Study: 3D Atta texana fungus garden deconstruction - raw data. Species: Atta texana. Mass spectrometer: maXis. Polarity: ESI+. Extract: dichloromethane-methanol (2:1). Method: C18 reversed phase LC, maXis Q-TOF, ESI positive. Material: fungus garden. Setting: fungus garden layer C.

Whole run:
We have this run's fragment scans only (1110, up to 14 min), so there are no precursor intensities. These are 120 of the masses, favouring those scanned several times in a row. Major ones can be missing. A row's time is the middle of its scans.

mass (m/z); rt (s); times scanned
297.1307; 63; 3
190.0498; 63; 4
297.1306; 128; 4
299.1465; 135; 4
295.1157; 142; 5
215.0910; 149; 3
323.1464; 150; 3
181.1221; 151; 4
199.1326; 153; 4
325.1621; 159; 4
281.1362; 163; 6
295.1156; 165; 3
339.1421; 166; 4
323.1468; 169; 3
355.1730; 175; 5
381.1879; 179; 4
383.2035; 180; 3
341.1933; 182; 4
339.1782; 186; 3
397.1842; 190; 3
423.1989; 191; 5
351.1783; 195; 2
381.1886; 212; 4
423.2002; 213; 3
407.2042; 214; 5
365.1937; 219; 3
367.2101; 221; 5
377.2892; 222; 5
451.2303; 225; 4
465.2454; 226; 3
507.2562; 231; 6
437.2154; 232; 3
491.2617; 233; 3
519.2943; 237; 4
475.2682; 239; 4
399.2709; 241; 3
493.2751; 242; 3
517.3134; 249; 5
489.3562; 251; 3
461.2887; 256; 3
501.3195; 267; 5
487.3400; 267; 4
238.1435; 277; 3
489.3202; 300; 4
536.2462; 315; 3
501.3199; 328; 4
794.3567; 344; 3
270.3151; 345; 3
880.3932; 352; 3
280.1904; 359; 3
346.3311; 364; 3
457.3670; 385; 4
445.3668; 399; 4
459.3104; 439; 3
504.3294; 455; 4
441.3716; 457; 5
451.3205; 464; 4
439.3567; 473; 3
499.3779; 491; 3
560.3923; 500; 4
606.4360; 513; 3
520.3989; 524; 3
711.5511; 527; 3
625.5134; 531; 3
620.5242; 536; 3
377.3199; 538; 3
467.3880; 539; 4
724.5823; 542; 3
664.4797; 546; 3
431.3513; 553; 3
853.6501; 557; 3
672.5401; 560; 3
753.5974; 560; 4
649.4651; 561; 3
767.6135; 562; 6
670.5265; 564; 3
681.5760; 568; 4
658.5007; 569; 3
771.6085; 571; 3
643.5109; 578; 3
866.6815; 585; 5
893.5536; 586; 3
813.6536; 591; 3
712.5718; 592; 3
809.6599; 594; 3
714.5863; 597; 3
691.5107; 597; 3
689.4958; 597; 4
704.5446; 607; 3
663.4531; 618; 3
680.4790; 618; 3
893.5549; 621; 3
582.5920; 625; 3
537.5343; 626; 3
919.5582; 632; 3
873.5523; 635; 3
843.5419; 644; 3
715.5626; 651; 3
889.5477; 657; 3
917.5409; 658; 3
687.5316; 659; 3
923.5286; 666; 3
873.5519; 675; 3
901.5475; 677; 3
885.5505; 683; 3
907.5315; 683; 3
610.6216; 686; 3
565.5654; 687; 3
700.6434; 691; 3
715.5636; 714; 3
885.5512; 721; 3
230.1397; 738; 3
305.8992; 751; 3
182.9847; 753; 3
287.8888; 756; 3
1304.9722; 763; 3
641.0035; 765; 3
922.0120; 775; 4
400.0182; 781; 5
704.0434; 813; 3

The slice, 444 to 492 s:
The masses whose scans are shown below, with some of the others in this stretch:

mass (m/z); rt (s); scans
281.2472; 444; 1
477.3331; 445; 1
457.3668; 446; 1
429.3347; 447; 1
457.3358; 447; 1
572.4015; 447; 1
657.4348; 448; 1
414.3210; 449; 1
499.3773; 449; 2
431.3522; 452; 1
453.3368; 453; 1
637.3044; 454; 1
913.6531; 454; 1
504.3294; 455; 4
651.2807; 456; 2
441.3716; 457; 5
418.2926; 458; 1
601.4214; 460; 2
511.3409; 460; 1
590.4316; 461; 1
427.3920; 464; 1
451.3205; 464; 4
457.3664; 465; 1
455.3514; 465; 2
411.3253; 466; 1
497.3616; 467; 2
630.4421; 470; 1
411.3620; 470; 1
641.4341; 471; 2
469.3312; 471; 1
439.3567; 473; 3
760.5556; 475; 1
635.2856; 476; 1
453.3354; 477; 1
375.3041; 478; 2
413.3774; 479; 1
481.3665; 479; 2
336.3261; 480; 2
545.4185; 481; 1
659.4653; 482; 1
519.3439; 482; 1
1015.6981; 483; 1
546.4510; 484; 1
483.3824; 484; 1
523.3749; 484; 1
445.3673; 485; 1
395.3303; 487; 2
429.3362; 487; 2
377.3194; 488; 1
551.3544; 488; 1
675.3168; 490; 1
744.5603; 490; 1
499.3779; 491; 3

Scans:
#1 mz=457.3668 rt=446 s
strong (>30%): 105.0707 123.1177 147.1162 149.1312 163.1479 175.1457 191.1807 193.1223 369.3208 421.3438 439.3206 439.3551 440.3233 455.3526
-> The ion is C30H49O3+.

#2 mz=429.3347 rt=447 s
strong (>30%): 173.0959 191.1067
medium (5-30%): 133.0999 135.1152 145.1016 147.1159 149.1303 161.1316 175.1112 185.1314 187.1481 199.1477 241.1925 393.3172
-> Likely formula C28H44O3 ([M+H]+, ion C28H45O3+). (p = 0.72).
Possible structures for C28H44O3 [M+H]+ (probability):
  Ergosterol peroxide, CC(C)C(C)C=CC(C)C1CCC2C1(C)CCC1C23C=CC2(CC(O)CCC12C)OO3 24%
  3beta,5alpha-dihydroxyergosta-7,22-dien-6-one, CC(C)C(C)C=CC(C)C1CCC2C3=CC(=O)C4(O)CC(O)CCC4(C)C3CCC21C 22%
  Ananstrep C, CC(C)C(C)C=CC(C)C1CCC2C3=C(CCC21C)C1(C)CCC(O)CC12OC2C3O 7%
  other 47%
Peaks:
  145.1016: C11H13+
  147.1159: C11H15+
  161.1316: C12H17+
  173.0959: C12H13O+
  175.1112: C12H15O+
  185.1314: C14H17+
  187.1481: C14H19+
  191.1067: C12H15O2+
  199.1477: C15H19+

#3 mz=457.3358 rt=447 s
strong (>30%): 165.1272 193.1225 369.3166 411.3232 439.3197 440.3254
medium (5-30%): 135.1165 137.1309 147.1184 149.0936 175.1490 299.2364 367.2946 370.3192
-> Fragments with one fitting formula: 135.1165 C10H15+. No formula scored well. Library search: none.

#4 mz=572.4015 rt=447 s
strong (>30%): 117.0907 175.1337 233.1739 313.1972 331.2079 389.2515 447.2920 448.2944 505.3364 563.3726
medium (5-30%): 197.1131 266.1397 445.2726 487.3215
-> No formula scored well. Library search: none.

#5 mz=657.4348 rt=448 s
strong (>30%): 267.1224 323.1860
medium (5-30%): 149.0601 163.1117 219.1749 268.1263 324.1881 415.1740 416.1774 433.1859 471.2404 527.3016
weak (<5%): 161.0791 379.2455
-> Tentatively CC(C)(C)c1cc(CCC(=O)OCC(CO)(CO)COC(=O)CCc2cc(C(C)(C)C)c(O)c(C(C)(C)C)c2)cc(C(C)(C)C)c1O (C39H60O8, [M+H]+). (p = 0.65).
Possible structures for C39H60O8 [M+H]+ (probability):
  CC(C)(C)c1cc(CCC(=O)OCC(CO)(CO)COC(=O)CCc2cc(C(C)(C)C)c(O)c(C(C)(C)C)c2)cc(C(C)(C)C)c1O 65%
  CC(C)(C)c1cc(CCC(=O)OCC(C)(COC(=O)CCc2cc(C(C)(C)C)c(O)c(C(C)(C)C)c2)C(O)O)cc(C(C)(C)C)c1O 7%
  other 28%
Peaks:
  149.0601: C9H9O2+
  163.1117: C11H15O+
  219.1749: C15H23O+
  267.1224: C14H19O5+
  323.1860: C18H27O5+
  415.1740: C23H27O7+
  433.1859: C23H29O8+
  527.3016: C31H43O7+

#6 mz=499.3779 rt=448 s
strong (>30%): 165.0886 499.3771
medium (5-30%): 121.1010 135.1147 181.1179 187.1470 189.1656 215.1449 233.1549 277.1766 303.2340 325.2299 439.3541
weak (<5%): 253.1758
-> Tentative composition C32H51O4+. A better scan would help confirm this.

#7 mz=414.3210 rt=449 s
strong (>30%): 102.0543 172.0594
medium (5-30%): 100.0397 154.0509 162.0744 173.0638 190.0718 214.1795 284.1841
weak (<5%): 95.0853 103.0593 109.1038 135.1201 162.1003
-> Tentative composition C23H44NO5+. (p = 0.53).
Peaks:
  95.0853: C7H11+
  100.0397: C4H6NO2+
  102.0543: C4H8NO2+
  172.0594: C7H10NO4+
  190.0718: C7H12NO5+
  214.1795: C12H24NO2+
  284.1841: C15H26NO4+

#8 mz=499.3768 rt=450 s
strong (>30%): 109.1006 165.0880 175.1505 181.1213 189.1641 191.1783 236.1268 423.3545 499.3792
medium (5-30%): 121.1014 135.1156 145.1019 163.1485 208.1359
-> The ion is C32H51O4+.

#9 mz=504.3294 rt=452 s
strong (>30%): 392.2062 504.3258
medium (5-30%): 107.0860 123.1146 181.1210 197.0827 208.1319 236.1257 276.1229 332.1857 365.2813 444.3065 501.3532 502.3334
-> Fragments with one fitting formula: 107.0860 C8H11+. No formula scored well. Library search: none.

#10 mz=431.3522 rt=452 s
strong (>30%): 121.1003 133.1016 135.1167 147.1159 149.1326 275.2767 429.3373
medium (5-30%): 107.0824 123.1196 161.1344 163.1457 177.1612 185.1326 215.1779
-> The ion is C28H47O3+.

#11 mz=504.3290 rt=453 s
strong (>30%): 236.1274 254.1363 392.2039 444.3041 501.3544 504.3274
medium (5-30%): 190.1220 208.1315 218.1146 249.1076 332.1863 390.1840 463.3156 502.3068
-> Tentative composition C27H47NNaO6+. A better scan would help confirm this.

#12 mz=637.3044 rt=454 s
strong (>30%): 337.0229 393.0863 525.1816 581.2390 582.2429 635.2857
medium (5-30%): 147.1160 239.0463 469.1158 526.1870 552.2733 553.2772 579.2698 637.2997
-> Tentative composition C33H51O8P2+. (p = 0.58).
Possible structures for C33H50O8P2 [M+H]+ (probability):
  CC(C)(C)c1ccc(OP2(=O)OCC3(CO2)COP(=O)(Oc2ccc(C(C)(C)C)cc2C(C)(C)C)OC3)c(C(C)(C)C)c1 47%
  other 53%
Peaks:
  147.1160: C11H15+
  239.0463: C11H12O4P+
  337.0229: C11H15O8P2+
  393.0863: C15H23O8P2+
  469.1158: C21H27O8P2+
  525.1816: C25H35O8P2+
  637.2997: precursor

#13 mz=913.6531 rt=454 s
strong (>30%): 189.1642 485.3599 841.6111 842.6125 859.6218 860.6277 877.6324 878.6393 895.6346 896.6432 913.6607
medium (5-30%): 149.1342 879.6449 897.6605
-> Precursor loses 2 H2O to 877.6324, 3 H2O to 859.6218. No formula scored well. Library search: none.

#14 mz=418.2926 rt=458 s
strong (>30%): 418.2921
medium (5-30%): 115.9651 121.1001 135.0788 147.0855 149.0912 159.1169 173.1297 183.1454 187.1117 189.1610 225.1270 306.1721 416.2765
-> Fragments with one fitting formula: 159.1169 C12H15+, 149.0912 C5H13N2O3+. No formula scored well. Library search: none.

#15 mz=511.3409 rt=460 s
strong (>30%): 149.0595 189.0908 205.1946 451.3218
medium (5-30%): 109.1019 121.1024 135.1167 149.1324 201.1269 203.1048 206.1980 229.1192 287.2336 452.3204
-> Likely formula C32H46O5 ([M+H]+, ion C32H47O5+). (p = 0.82).
Peaks:
  109.1019: C8H13+
  135.1167: C10H15+
  149.0595: C9H9O2+
  149.1324: C11H17+
  189.0908: C12H13O2+
  201.1269: C14H17O+
  205.1946: C15H25+
  451.3218: C30H43O3+ (C2H4O2 lost)

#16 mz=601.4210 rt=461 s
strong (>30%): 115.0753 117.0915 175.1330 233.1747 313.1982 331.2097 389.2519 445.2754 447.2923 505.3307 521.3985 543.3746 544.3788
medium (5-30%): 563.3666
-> Fragments with one fitting formula: 117.0915 C6H13O2+, 115.0753 C6H11O2+. No formula scored well. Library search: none.

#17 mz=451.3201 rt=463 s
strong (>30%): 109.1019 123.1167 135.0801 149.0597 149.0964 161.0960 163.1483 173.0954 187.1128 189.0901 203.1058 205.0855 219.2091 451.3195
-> Tentative composition C30H43O3+. (p = 0.74).
Peaks:
  109.1019: C8H13+
  123.1167: C9H15+
  135.0801: C9H11O+
  149.0597: C9H9O2+
  149.0964: C10H13O+
  161.0960: C11H13O+
  163.1483: C12H19+
  173.0954: C12H13O+
  189.0901: C12H13O2+
  203.1058: C13H15O2+
  205.0855: C12H13O3+
  451.3195: precursor

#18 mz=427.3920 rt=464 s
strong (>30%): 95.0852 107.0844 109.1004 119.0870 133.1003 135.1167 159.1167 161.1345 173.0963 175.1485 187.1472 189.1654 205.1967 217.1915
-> Likely formula C30H50O ([M+H]+, ion C30H51O+).

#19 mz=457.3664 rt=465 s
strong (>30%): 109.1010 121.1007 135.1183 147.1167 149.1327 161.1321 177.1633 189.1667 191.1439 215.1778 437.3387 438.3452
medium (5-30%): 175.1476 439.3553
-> Likely formula C30H48O3 ([M+H]+, ion C30H49O3+). (p = 0.75).
Peaks:
  109.1010: C8H13+
  121.1007: C9H13+
  147.1167: C11H15+
  149.1327: C11H17+
  161.1321: C12H17+
  175.1476: C13H19+
  177.1633: C13H21+
  191.1439: C13H19O+
  439.3553: C30H47O2+ (H2O lost)

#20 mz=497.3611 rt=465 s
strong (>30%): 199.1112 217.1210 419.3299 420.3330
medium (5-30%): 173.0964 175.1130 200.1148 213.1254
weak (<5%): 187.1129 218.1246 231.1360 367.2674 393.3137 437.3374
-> Tentative composition C32H49O4+. A better scan would help confirm this. (p = 0.89).
Peaks:
  173.0964: C12H13O+
  199.1112: C14H15O+
  217.1210: C14H17O2+
  393.3137: C28H41O+
  419.3299: C30H43O+ (C2H6O3 lost)

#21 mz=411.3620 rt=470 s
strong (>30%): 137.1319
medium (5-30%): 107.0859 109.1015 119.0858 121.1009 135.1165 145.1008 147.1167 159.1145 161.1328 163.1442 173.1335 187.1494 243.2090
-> The ion is C29H47O+. (p = 0.98).
Peaks:
  107.0859: C8H11+
  109.1015: C8H13+
  119.0858: C9H11+
  121.1009: C9H13+
  135.1165: C10H15+
  137.1319: C10H17+
  145.1008: C11H13+
  147.1167: C11H15+
  161.1328: C12H17+

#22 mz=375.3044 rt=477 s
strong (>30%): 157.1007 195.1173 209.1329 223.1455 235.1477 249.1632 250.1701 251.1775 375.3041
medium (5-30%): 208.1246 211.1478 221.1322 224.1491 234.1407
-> Tentative composition C28H39+. Another ion of the same compound would help confirm this. (p = 0.74).
Peaks:
  157.1007: C12H13+
  195.1173: C15H15+
  208.1246: C16H16+•
  209.1329: C16H17+
  211.1478: C16H19+
  221.1322: C17H17+
  234.1407: C18H18+•
  235.1477: C18H19+
  249.1632: C19H21+
  250.1701: C19H22+•
  375.3041: precursor

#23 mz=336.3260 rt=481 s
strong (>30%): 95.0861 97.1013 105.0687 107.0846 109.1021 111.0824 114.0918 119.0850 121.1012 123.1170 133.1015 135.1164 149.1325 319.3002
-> A weak lead: FA 22:2 amide, C22H41NO, [M+H]+. (p = 0.72).
Peaks:
  95.0861: C7H11+
  97.1013: C7H13+
  107.0846: C8H11+
  114.0918: C6H12NO+
  119.0850: C9H11+
  121.1012: C9H13+
  123.1170: C9H15+
  133.1015: C10H13+
  135.1164: C10H15+
  149.1325: C11H17+
  319.3002: C22H39O+ (NH3 lost)

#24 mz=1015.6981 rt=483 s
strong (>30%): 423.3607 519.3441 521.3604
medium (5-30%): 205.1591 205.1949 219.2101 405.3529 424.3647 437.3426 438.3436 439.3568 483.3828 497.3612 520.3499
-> Tentative composition C64H96NaO8+. (p = 0.82).
Peaks:
  205.1591: C14H21O+
  205.1949: C15H25+
  219.2101: C16H27+
  405.3529: C30H45+
  437.3426: C30H45O2+
  439.3568: C30H47O2+

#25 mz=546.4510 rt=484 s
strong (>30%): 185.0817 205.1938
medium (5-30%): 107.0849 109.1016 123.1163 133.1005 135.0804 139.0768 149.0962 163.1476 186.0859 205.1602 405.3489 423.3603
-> Tentative composition C34H60NO4+. A better scan would help confirm this.

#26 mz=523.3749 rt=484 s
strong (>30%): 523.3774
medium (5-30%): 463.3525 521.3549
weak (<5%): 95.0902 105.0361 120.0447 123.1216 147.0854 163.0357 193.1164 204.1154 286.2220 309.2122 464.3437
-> Tentative composition C32H52NaO4+. A better scan would help confirm this.

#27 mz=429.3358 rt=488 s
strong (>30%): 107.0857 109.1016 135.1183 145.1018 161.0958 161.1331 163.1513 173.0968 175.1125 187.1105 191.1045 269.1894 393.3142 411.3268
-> Likely formula C28H44O3 ([M+H]+, ion C28H45O3+). (p = 0.76).
Possible structures for C28H44O3 [M+H]+ (probability):
  Ergosterol peroxide, CC(C)C(C)C=CC(C)C1CCC2C1(C)CCC1C23C=CC2(CC(O)CCC12C)OO3 30%
  CC(C)CC=CC(C)C1CCC2C1(C)CCC1C23C=CC2(CC(C)(O)CCC12C)OO3 9%
  CC(C)C(C)C=CC(C)C1CCC2(C)C1CCC1C3(C)CCC(O)CC34C=CC12OO4 4%
  other 57%
Peaks:
  107.0857: C8H11+
  109.1016: C8H13+
  145.1018: C11H13+
  161.0958: C11H13O+
  161.1331: C12H17+
  173.0968: C12H13O+
  175.1125: C12H15O+
  269.1894: C19H25O+
  393.3142: C28H41O+ (2 H2O lost)
  411.3268: C28H43O2+ (H2O lost)

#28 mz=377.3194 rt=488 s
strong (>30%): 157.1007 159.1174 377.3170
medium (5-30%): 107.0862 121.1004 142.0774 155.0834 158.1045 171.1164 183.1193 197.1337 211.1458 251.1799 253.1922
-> Tentative composition C28H41+. (p = 0.75).
Peaks:
  107.0862: C8H11+
  121.1004: C9H13+
  142.0774: C11H10+•
  157.1007: C12H13+
  159.1174: C12H15+
  171.1164: C13H15+
  251.1799: C19H23+
  377.3170: precursor

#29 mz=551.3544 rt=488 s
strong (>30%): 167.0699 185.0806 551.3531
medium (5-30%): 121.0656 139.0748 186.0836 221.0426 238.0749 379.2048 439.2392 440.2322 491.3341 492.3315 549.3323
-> Likely formula C29H52O8 ([M+Na]+, ion C29H52NaO8+). (p = 0.80).
Peaks:
  121.0656: C8H9O+
  139.0748: C8H11O2+
  167.0699: C9H11O3+
  185.0806: C9H13O4+
  221.0426: C9H10NaO5+
  491.3341: C27H48NaO6+ (C2H4O2 lost)
  551.3531: precursor

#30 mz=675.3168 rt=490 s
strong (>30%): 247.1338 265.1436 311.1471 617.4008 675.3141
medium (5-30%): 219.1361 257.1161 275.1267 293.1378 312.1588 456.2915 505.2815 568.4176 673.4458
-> Tentative composition C40H43N4O6+. A better scan would help confirm this. (p = 0.78).
Peaks:
  219.1361: C12H17N3O+•
  247.1338: C15H19O3+
  257.1161: C16H17O3+
  275.1267: C16H19O4+
  293.1378: C16H21O5+
  312.1588: C19H22NO3+
  456.2915: C31H38NO2+
  505.2815: C29H37N4O4+
  675.3141: precursor

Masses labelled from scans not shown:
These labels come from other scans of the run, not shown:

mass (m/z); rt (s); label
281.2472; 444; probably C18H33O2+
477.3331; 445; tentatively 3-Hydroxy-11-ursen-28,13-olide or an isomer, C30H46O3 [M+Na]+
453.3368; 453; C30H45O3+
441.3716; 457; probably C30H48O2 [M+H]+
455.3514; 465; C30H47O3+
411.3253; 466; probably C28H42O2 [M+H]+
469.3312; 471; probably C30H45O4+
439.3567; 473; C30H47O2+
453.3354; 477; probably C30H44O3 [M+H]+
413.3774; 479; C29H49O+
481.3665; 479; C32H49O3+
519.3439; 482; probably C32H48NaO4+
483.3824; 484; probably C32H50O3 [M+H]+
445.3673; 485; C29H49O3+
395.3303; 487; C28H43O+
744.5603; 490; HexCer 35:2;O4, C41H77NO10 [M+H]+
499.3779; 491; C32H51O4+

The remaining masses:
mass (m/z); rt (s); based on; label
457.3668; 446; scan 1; probably C30H49O3+
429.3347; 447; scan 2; probably C28H44O3 [M+H]+
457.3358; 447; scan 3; unknown
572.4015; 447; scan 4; unknown
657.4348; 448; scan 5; tentatively CC(C)(C)c1cc(CCC(=O)OCC(CO)(CO)COC(=O)CCc2cc(C(C)(C)C)c(O)c(C(C)(C)C)c2)cc(C(C)(C)C)c1O, C39H60O8 [M+H]+, usually a lab contaminant
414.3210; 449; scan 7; tentatively C23H44NO5+
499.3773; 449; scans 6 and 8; tentatively C32H51O4+
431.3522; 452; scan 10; probably C28H47O3+
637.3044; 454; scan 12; tentatively C33H51O8P2+
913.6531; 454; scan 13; unknown
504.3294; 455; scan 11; tentatively C27H47NNaO6+
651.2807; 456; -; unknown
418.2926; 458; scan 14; unknown
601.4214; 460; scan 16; unknown
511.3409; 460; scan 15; probably C32H46O5 [M+H]+
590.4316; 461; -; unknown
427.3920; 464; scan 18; probably C30H50O [M+H]+
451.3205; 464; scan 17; tentatively C30H43O3+
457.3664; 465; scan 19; probably C30H48O3 [M+H]+
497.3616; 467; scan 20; tentatively C32H49O4+
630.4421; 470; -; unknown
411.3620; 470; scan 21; C29H47O+
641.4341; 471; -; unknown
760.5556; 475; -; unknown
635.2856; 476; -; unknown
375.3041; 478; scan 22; tentatively C28H39+
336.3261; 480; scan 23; tentatively FA 22:2 amide, C22H41NO [M+H]+, usually a lab contaminant
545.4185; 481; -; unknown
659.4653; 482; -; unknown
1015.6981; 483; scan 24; tentatively C64H96NaO8+
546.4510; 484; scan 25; tentatively C34H60NO4+
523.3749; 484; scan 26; tentatively C32H52NaO4+
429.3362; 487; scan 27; probably C28H44O3 [M+H]+
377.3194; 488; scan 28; tentatively C28H41+
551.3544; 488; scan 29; probably C29H52O8 [M+Na]+
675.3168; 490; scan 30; tentatively C40H43N4O6+